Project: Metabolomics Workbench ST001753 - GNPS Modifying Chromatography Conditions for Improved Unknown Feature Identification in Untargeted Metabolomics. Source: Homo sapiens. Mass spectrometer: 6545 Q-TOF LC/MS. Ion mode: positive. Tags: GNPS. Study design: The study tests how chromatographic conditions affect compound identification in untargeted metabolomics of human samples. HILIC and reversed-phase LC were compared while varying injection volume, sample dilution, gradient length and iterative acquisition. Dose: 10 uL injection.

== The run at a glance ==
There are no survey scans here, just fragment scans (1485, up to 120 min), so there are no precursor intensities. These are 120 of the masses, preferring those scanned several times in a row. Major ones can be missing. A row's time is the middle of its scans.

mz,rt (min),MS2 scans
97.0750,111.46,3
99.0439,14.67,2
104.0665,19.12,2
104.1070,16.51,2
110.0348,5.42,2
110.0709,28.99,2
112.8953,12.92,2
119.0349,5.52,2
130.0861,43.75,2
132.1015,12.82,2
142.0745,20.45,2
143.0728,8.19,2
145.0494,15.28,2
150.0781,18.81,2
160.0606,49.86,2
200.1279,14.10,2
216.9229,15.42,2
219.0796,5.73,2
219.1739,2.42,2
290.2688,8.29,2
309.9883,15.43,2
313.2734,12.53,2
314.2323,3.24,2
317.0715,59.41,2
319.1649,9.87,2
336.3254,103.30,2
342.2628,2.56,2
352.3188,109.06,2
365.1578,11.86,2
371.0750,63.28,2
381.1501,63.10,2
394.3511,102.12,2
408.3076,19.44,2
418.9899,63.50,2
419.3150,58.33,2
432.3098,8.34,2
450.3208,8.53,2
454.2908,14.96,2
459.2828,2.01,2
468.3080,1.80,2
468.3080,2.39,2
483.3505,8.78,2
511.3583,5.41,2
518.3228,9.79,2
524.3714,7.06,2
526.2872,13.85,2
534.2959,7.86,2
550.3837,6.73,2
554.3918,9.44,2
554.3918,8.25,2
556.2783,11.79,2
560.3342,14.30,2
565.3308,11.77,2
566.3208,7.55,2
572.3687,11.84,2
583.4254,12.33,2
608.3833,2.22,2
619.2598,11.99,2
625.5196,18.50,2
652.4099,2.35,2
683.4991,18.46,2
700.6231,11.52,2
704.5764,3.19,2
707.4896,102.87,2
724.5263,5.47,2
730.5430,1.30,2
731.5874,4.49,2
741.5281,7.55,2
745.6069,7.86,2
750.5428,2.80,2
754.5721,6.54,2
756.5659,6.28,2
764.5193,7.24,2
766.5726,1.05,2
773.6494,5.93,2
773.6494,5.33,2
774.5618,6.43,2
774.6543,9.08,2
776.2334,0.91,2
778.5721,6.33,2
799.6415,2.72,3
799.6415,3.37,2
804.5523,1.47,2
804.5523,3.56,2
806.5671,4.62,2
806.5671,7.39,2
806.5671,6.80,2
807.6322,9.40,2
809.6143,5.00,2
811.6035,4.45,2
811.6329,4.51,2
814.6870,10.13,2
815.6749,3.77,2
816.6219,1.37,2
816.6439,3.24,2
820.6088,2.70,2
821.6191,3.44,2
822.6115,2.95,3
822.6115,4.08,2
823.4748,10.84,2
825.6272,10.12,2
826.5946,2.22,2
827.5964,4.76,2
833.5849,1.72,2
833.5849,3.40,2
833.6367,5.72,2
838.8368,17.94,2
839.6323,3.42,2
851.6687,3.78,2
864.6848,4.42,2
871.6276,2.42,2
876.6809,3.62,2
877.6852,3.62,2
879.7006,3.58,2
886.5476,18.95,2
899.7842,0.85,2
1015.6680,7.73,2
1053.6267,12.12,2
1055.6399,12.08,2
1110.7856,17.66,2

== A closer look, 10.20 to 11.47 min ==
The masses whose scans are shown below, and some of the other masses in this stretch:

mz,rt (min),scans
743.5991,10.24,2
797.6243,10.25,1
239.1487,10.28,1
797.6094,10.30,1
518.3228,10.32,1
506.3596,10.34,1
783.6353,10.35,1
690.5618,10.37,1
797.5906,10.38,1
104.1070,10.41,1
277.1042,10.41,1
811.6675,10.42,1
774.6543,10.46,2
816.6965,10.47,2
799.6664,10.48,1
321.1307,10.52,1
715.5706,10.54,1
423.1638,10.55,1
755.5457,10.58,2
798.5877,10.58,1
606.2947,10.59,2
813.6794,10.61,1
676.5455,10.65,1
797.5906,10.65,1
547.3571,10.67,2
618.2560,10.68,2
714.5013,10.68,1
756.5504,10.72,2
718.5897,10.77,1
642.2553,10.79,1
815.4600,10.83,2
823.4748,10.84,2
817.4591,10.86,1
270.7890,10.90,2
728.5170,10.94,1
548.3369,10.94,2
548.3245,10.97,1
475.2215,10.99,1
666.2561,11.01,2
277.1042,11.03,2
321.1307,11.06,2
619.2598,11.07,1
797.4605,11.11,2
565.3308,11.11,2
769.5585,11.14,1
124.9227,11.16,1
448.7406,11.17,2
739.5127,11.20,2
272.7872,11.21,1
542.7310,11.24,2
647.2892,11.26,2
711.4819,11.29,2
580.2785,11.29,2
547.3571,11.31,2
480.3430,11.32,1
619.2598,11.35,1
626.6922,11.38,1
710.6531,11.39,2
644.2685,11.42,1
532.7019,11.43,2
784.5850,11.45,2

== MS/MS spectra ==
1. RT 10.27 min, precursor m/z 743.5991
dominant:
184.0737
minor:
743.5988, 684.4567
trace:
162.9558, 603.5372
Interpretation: Lipid SM 37:2;O2 (C42H83N2O6P, [M+H]+); chains and positions are not fixed.
Annotated peaks:
m/z 743.5988 precursor
m/z 184.0737 C5H15NO4P+

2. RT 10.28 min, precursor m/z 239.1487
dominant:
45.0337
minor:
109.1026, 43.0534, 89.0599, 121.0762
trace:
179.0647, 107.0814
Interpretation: [M+H]+ of C10H22O6, probably pentaethylene glycol, OCCOCCOCCOCCOCCO.
Candidates for C10H22O6 [M+H]+, with the chance of each:
pentaethylene glycol, OCCOCCOCCOCCOCCO, p=0.79
other, p=0.21
Annotated peaks:
m/z 89.0599 C4H9O2+
m/z 45.0337 C2H5O+
m/z 43.0534 C3H7+

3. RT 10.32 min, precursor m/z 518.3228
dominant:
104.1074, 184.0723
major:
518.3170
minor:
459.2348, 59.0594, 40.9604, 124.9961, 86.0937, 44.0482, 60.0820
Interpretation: Lipid: LPC 18:3 (C26H48NO7P, [M+H]+).
Annotated peaks:
m/z 184.0723 C5H15NO4P+
m/z 104.1074 C5H14NO+

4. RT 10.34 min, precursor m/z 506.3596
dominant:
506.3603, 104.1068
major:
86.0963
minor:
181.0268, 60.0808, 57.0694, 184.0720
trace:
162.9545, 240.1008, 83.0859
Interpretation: Probably LPC O-18:2, C26H52NO6P, as [M+H]+.
Annotated peaks:
m/z 506.3603 precursor
m/z 184.0720 C5H15NO4P+
m/z 181.0268 C5H10O5P+
m/z 104.1068 C5H14NO+
m/z 86.0963 C5H12N+
m/z 83.0859 C6H11+
m/z 60.0808 C3H10N+
m/z 57.0694 C4H9+

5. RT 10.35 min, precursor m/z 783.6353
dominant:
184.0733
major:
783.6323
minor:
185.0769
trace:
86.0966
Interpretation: C45H88N2O6P+; most likely C45H87N2O6P as [M+H]+. No structure assigned.
Annotated peaks:
m/z 783.6323 precursor
m/z 184.0733 C5H15NO4P+
m/z 86.0966 C5H12N+

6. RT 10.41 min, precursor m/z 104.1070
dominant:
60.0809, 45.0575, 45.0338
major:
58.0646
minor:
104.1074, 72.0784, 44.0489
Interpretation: Choline, C5H14NO, [M]+, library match (level 2). SMILES C[N+](C)(C)CCO.
Annotated peaks:
m/z 104.1074 precursor
m/z 60.0809 C3H10N+ protonated trimethylamine
m/z 58.0646 C3H8N+ dimethyliminium
m/z 45.0338 C2H5O+ (loss of C3H9N)
m/z 44.0489 C2H6N+ (loss of C3H8O)

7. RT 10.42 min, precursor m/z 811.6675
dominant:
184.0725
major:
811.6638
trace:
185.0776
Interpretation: Fragments are those of a sphingomyelin. Mass fits SM 42:3;O2, C47H91N2O6P, as [M+H]+.
Annotated peaks:
m/z 811.6638 precursor
m/z 184.0725 C5H15NO4P+

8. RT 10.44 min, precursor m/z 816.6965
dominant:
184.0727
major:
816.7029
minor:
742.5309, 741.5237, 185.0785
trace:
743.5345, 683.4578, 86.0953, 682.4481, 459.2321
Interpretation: Tentatively the lipid SM 42:1;O2 (C47H95N2O6P, [M+H]+). What was isolated is the M+1 isotope of that ion.

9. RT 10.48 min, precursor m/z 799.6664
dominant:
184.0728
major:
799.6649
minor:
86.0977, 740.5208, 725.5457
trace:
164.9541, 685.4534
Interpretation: Fragments are those of a sphingomyelin. Mass fits SM 41:2;O2, C46H91N2O6P, as [M+H]+.
Annotated peaks:
m/z 799.6649 precursor
m/z 184.0728 C5H15NO4P+

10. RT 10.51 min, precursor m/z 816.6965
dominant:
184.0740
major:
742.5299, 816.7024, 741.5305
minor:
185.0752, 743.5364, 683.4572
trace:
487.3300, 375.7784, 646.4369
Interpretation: Tentatively the lipid SM 42:1;O2 (C47H95N2O6P, [M+H]+). What was isolated is the M+1 isotope of that ion.

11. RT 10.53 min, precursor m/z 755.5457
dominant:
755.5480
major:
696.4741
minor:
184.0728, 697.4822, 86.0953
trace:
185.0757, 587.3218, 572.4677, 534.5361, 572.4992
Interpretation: Mass differences fit C3H9N to 696.4741. Tentative formulas, best first: C40H81KN2O6P+, score 0.09.

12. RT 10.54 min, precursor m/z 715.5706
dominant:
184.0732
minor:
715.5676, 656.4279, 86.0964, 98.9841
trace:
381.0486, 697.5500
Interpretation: Level 3: SM 35:2;O2 | C40H79N2O6P | [M+H]+.
Annotated peaks:
m/z 715.5676 precursor
m/z 184.0732 C5H15NO4P+
m/z 98.9841 H4O4P+
m/z 86.0964 C5H12N+

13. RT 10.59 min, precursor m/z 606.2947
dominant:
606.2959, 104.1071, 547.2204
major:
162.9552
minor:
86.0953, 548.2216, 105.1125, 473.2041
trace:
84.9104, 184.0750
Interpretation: Probably LPC 22:6, C30H50NO7P, as [M+K]+. Another ion of the same compound would help confirm this.
Annotated peaks:
m/z 606.2959 precursor
m/z 547.2204 C27H41KO7P+ (loss of C3H9N)
m/z 473.2041 C21H39KO7P+
m/z 184.0750 C12H10NO+
m/z 162.9552 C2H5KO4P+
m/z 104.1071 C5H14NO+

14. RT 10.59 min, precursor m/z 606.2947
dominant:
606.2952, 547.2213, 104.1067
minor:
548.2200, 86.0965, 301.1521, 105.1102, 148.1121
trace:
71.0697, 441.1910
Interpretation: Tentatively the lipid LPC 22:6 (C30H50NO7P, [M+K]+). Another ion of the same compound would help confirm this.
Annotated peaks:
m/z 606.2952 precursor
m/z 547.2213 C27H41KO7P+ (loss of C3H9N)
m/z 148.1121 C10H14N+
m/z 104.1067 C5H14NO+
m/z 86.0965 C5H12N+

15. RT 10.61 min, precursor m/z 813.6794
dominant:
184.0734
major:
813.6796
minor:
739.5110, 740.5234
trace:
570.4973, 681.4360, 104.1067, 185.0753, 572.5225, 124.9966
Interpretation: sphingomyelin; SM 42:2;O2; C47H93N2O6P; [M+H]+. Sum composition; the individual chains are not resolved.
Annotated peaks:
m/z 813.6796 precursor
m/z 184.0734 C5H15NO4P+

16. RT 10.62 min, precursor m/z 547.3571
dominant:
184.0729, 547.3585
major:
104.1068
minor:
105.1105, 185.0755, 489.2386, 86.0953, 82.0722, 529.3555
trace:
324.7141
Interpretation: Tentatively the lipid LPC 20:3 (C28H52NO7P, [M+H]+). What was isolated is the M+1 isotope of that ion.

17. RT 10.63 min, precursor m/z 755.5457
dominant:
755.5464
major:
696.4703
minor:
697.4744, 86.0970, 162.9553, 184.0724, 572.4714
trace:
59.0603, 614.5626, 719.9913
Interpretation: Mass differences fit C3H9N to 696.4703. Fragments with one fitting formula: 86.0970 C5H12N+, 59.0603 C2H7N2+.

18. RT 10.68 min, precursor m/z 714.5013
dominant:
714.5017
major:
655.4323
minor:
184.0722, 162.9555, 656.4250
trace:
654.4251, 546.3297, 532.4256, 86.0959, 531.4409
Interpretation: C37H74NNaO8P+; most likely C37H74NO8P as [M+Na]+. No structure assigned. Class: Glycerophospholipids.
Annotated peaks:
m/z 714.5017 precursor
m/z 656.4250 C33H64NNaO8P+ (loss of C4H10)
m/z 655.4323 C34H65NaO8P+ (loss of C3H9N)
m/z 531.4409 C34H59O4+
m/z 86.0959 C5H12N+

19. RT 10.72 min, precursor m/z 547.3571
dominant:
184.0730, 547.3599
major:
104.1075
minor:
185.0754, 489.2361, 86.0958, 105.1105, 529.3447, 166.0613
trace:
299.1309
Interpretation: Fragments with one fitting formula: 104.1075 C5H14NO+, 86.0958 C5H12N+. Often a marker: 104.1075 (choline); isomers are possible.

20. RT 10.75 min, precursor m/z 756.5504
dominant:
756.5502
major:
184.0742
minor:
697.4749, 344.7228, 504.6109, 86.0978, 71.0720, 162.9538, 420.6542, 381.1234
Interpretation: Ion formula probably C42H79NO8P+.

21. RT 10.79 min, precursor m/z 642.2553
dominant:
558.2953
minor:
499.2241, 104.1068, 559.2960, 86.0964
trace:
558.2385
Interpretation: Fragments with one fitting formula: 104.1068 C5H14NO+, 86.0964 C5H12N+. Often a marker: 104.1068 (choline); isomers are possible.

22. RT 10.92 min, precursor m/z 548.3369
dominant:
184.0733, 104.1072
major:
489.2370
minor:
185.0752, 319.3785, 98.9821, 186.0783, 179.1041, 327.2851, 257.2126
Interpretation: Fragments with one fitting formula: 104.1072 C5H14NO+. Often a marker: 104.1072 (choline); isomers are possible.

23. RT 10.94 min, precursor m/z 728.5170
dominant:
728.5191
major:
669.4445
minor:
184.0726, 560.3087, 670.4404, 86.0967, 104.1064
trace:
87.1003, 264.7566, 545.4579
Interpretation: Tentatively the lipid PC 30:0 (C38H76NO8P, [M+Na]+).
Annotated peaks:
m/z 728.5191 precursor
m/z 670.4404 C34H66NNaO8P+ (loss of C4H10)
m/z 669.4445 C35H67NaO8P+ (loss of C3H9N)
m/z 545.4579 C35H61O4+
m/z 104.1064 C5H14NO+
m/z 86.0967 C5H12N+

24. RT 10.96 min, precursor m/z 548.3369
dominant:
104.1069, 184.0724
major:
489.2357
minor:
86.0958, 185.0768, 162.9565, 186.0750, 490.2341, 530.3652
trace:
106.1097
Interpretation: Fragments with one fitting formula: 104.1069 C5H14NO+, 86.0958 C5H12N+. Often a marker: 104.1069 (choline); isomers are possible.

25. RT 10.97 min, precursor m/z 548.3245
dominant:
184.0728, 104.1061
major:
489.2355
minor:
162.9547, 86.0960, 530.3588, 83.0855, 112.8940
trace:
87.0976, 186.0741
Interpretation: Fragments with one fitting formula: 104.1061 C5H14NO+, 86.0960 C5H12N+, 83.0855 C6H11+. Often a marker: 104.1061 (choline); isomers are possible.

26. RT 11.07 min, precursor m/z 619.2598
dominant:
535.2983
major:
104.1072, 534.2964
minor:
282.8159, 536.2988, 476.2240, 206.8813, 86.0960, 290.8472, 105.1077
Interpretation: Fragments with one fitting formula: 104.1072 C5H14NO+, 86.0960 C5H12N+. Often a marker: 104.1072 (choline); isomers are possible.

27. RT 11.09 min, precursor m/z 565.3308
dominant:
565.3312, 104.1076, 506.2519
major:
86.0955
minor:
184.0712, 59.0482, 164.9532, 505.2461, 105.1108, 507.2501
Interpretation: Fragments with one fitting formula: 104.1076 C5H14NO+, 86.0955 C5H12N+, 59.0482 C3H7O+. Often a marker: 104.1076 (choline); isomers are possible.

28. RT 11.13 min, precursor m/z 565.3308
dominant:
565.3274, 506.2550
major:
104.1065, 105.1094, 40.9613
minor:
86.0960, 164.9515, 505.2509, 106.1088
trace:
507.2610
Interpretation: Fragments with one fitting formula: 104.1065 C5H14NO+, 86.0960 C5H12N+. Often a marker: 104.1065 (choline), 86.0960 (leucine or isoleucine immonium); isomers are possible.

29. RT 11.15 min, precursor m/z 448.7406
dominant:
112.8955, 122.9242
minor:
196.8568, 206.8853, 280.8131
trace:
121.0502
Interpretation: Likely inorganic or metal-containing ion.

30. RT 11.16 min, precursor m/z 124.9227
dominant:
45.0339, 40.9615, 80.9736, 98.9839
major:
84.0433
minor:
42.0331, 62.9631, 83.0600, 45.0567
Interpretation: Likely inorganic or metal-containing ion.

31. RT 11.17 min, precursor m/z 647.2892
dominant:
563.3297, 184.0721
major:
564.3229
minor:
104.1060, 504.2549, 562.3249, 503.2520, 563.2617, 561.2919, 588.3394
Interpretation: Fragments with one fitting formula: 104.1060 C5H14NO+. Often a marker: 104.1060 (choline); isomers are possible.

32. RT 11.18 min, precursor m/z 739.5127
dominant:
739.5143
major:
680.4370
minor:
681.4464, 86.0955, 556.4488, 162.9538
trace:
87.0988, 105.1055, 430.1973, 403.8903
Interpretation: Mass differences fit C3H9N to 680.4370. Fragments with one fitting formula: 86.0955 C5H12N+. Often a marker: 86.0955 (leucine or isoleucine immonium); isomers are possible.

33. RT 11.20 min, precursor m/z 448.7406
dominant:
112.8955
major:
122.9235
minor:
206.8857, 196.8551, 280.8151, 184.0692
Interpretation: Likely inorganic or metal-containing ion.

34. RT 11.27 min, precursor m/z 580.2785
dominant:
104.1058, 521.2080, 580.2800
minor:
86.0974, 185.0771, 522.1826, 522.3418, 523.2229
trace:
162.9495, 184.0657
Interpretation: Ion formula probably C28H48KNO7P+. Another ion of the same compound would help confirm this.

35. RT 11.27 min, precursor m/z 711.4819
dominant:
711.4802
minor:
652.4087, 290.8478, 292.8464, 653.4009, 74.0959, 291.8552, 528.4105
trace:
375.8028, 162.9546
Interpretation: Mass differences fit C3H9N to 652.4087. Fragments with one fitting formula: 74.0959 C4H12N+.

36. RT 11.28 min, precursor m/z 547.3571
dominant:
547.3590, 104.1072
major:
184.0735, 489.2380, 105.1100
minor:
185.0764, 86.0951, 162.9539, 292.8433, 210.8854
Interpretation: Ion formula probably C28H53NO7P+. What was isolated is the M+1 isotope of that ion.

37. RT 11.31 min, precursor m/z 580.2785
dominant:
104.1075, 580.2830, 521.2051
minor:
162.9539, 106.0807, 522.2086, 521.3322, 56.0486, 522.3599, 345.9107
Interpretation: Tentatively the lipid LPC 20:5 (C28H48NO7P, [M+K]+). Another ion of the same compound would help confirm this.
Annotated peaks:
m/z 580.2830 precursor
m/z 521.2051 C25H39KO7P+ (loss of C3H9N)
m/z 104.1075 C5H14NO+
m/z 56.0486 C3H6N+

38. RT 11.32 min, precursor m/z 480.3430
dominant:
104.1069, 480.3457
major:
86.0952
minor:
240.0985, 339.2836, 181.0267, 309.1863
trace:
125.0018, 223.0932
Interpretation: C24H50NO6P, [M+H]+: LPC O-16:1 or an isomer (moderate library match).
Annotated peaks:
m/z 480.3457 precursor
m/z 240.0985 C8H19NO5P+
m/z 181.0267 C5H10O5P+
m/z 104.1069 C5H14NO+

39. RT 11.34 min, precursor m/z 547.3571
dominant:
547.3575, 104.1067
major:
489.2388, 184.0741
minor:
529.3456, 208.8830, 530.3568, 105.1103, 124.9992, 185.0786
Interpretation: Mass differences fit H2O to 529.3456. Fragments with one fitting formula: 104.1067 C5H14NO+. Often a marker: 104.1067 (choline); isomers are possible.

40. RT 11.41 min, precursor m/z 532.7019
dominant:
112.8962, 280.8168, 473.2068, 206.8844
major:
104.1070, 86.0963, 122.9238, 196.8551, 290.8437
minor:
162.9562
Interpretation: Likely inorganic or metal-containing ion.

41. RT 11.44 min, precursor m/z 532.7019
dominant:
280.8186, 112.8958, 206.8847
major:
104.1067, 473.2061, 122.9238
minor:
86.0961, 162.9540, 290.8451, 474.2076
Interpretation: Likely inorganic or metal-containing ion.

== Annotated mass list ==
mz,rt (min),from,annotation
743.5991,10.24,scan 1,"SM 37:2;O2, C42H83N2O6P [M+H]+"
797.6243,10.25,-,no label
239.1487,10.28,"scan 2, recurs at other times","likely pentaethylene glycol, C10H22O6 [M+H]+, usually a lab contaminant (perhaps background, or a peak's tail)"
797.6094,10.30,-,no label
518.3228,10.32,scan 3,"LPC 18:3, C26H48NO7P [M+H]+"
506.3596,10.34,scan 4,"likely LPC O-18:2, C26H52NO6P [M+H]+"
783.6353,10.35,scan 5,probably C45H87N2O6P [M+H]+
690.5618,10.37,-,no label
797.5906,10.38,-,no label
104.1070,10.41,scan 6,"putatively Choline, C5H14NO [M]+"
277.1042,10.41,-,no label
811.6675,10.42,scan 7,"SM 42:3;O2, C47H91N2O6P [M+H]+"
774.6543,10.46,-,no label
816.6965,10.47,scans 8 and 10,perhaps an isotope peak of C47H96N2O6P+
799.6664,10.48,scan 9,"SM 41:2;O2, C46H91N2O6P [M+H]+"
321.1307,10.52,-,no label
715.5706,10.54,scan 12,"SM 35:2;O2, C40H79N2O6P [M+H]+"
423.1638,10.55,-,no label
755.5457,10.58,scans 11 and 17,no label
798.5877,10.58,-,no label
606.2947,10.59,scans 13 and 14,"likely LPC 22:6, C30H50NO7P [M+K]+"
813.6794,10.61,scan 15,"SM 42:2;O2, C47H93N2O6P [M+H]+"
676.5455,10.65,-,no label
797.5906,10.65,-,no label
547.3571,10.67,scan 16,perhaps an isotope peak of C28H53NO7P+
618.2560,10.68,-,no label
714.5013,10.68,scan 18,probably C37H74NO8P [M+Na]+
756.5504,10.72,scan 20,tentatively C42H79NO8P+
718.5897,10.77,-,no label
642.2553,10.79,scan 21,no label
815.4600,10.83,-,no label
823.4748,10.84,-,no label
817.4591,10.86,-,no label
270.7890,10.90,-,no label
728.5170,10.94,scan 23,"tentatively PC 30:0, C38H76NO8P [M+Na]+"
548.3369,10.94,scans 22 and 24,no label
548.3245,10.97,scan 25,no label
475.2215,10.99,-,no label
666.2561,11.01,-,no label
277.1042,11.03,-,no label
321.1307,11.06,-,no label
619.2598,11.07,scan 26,no label
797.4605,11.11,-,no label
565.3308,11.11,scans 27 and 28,no label
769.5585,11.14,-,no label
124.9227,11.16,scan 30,probably an inorganic or metal-containing ion
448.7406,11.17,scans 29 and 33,probably an inorganic or metal-containing ion
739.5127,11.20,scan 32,no label
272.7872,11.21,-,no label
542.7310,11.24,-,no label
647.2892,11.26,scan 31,no label
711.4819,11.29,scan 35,no label
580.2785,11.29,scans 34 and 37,"tentatively LPC 20:5, C28H48NO7P [M+K]+"
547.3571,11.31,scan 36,perhaps an isotope peak of C28H53NO7P+
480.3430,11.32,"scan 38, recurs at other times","tentatively LPC O-16:1 or an isomer, C24H50NO6P [M+H]+ (perhaps background, or a peak's tail)"
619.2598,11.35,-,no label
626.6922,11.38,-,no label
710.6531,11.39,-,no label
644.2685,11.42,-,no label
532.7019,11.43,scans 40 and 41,probably an inorganic or metal-containing ion
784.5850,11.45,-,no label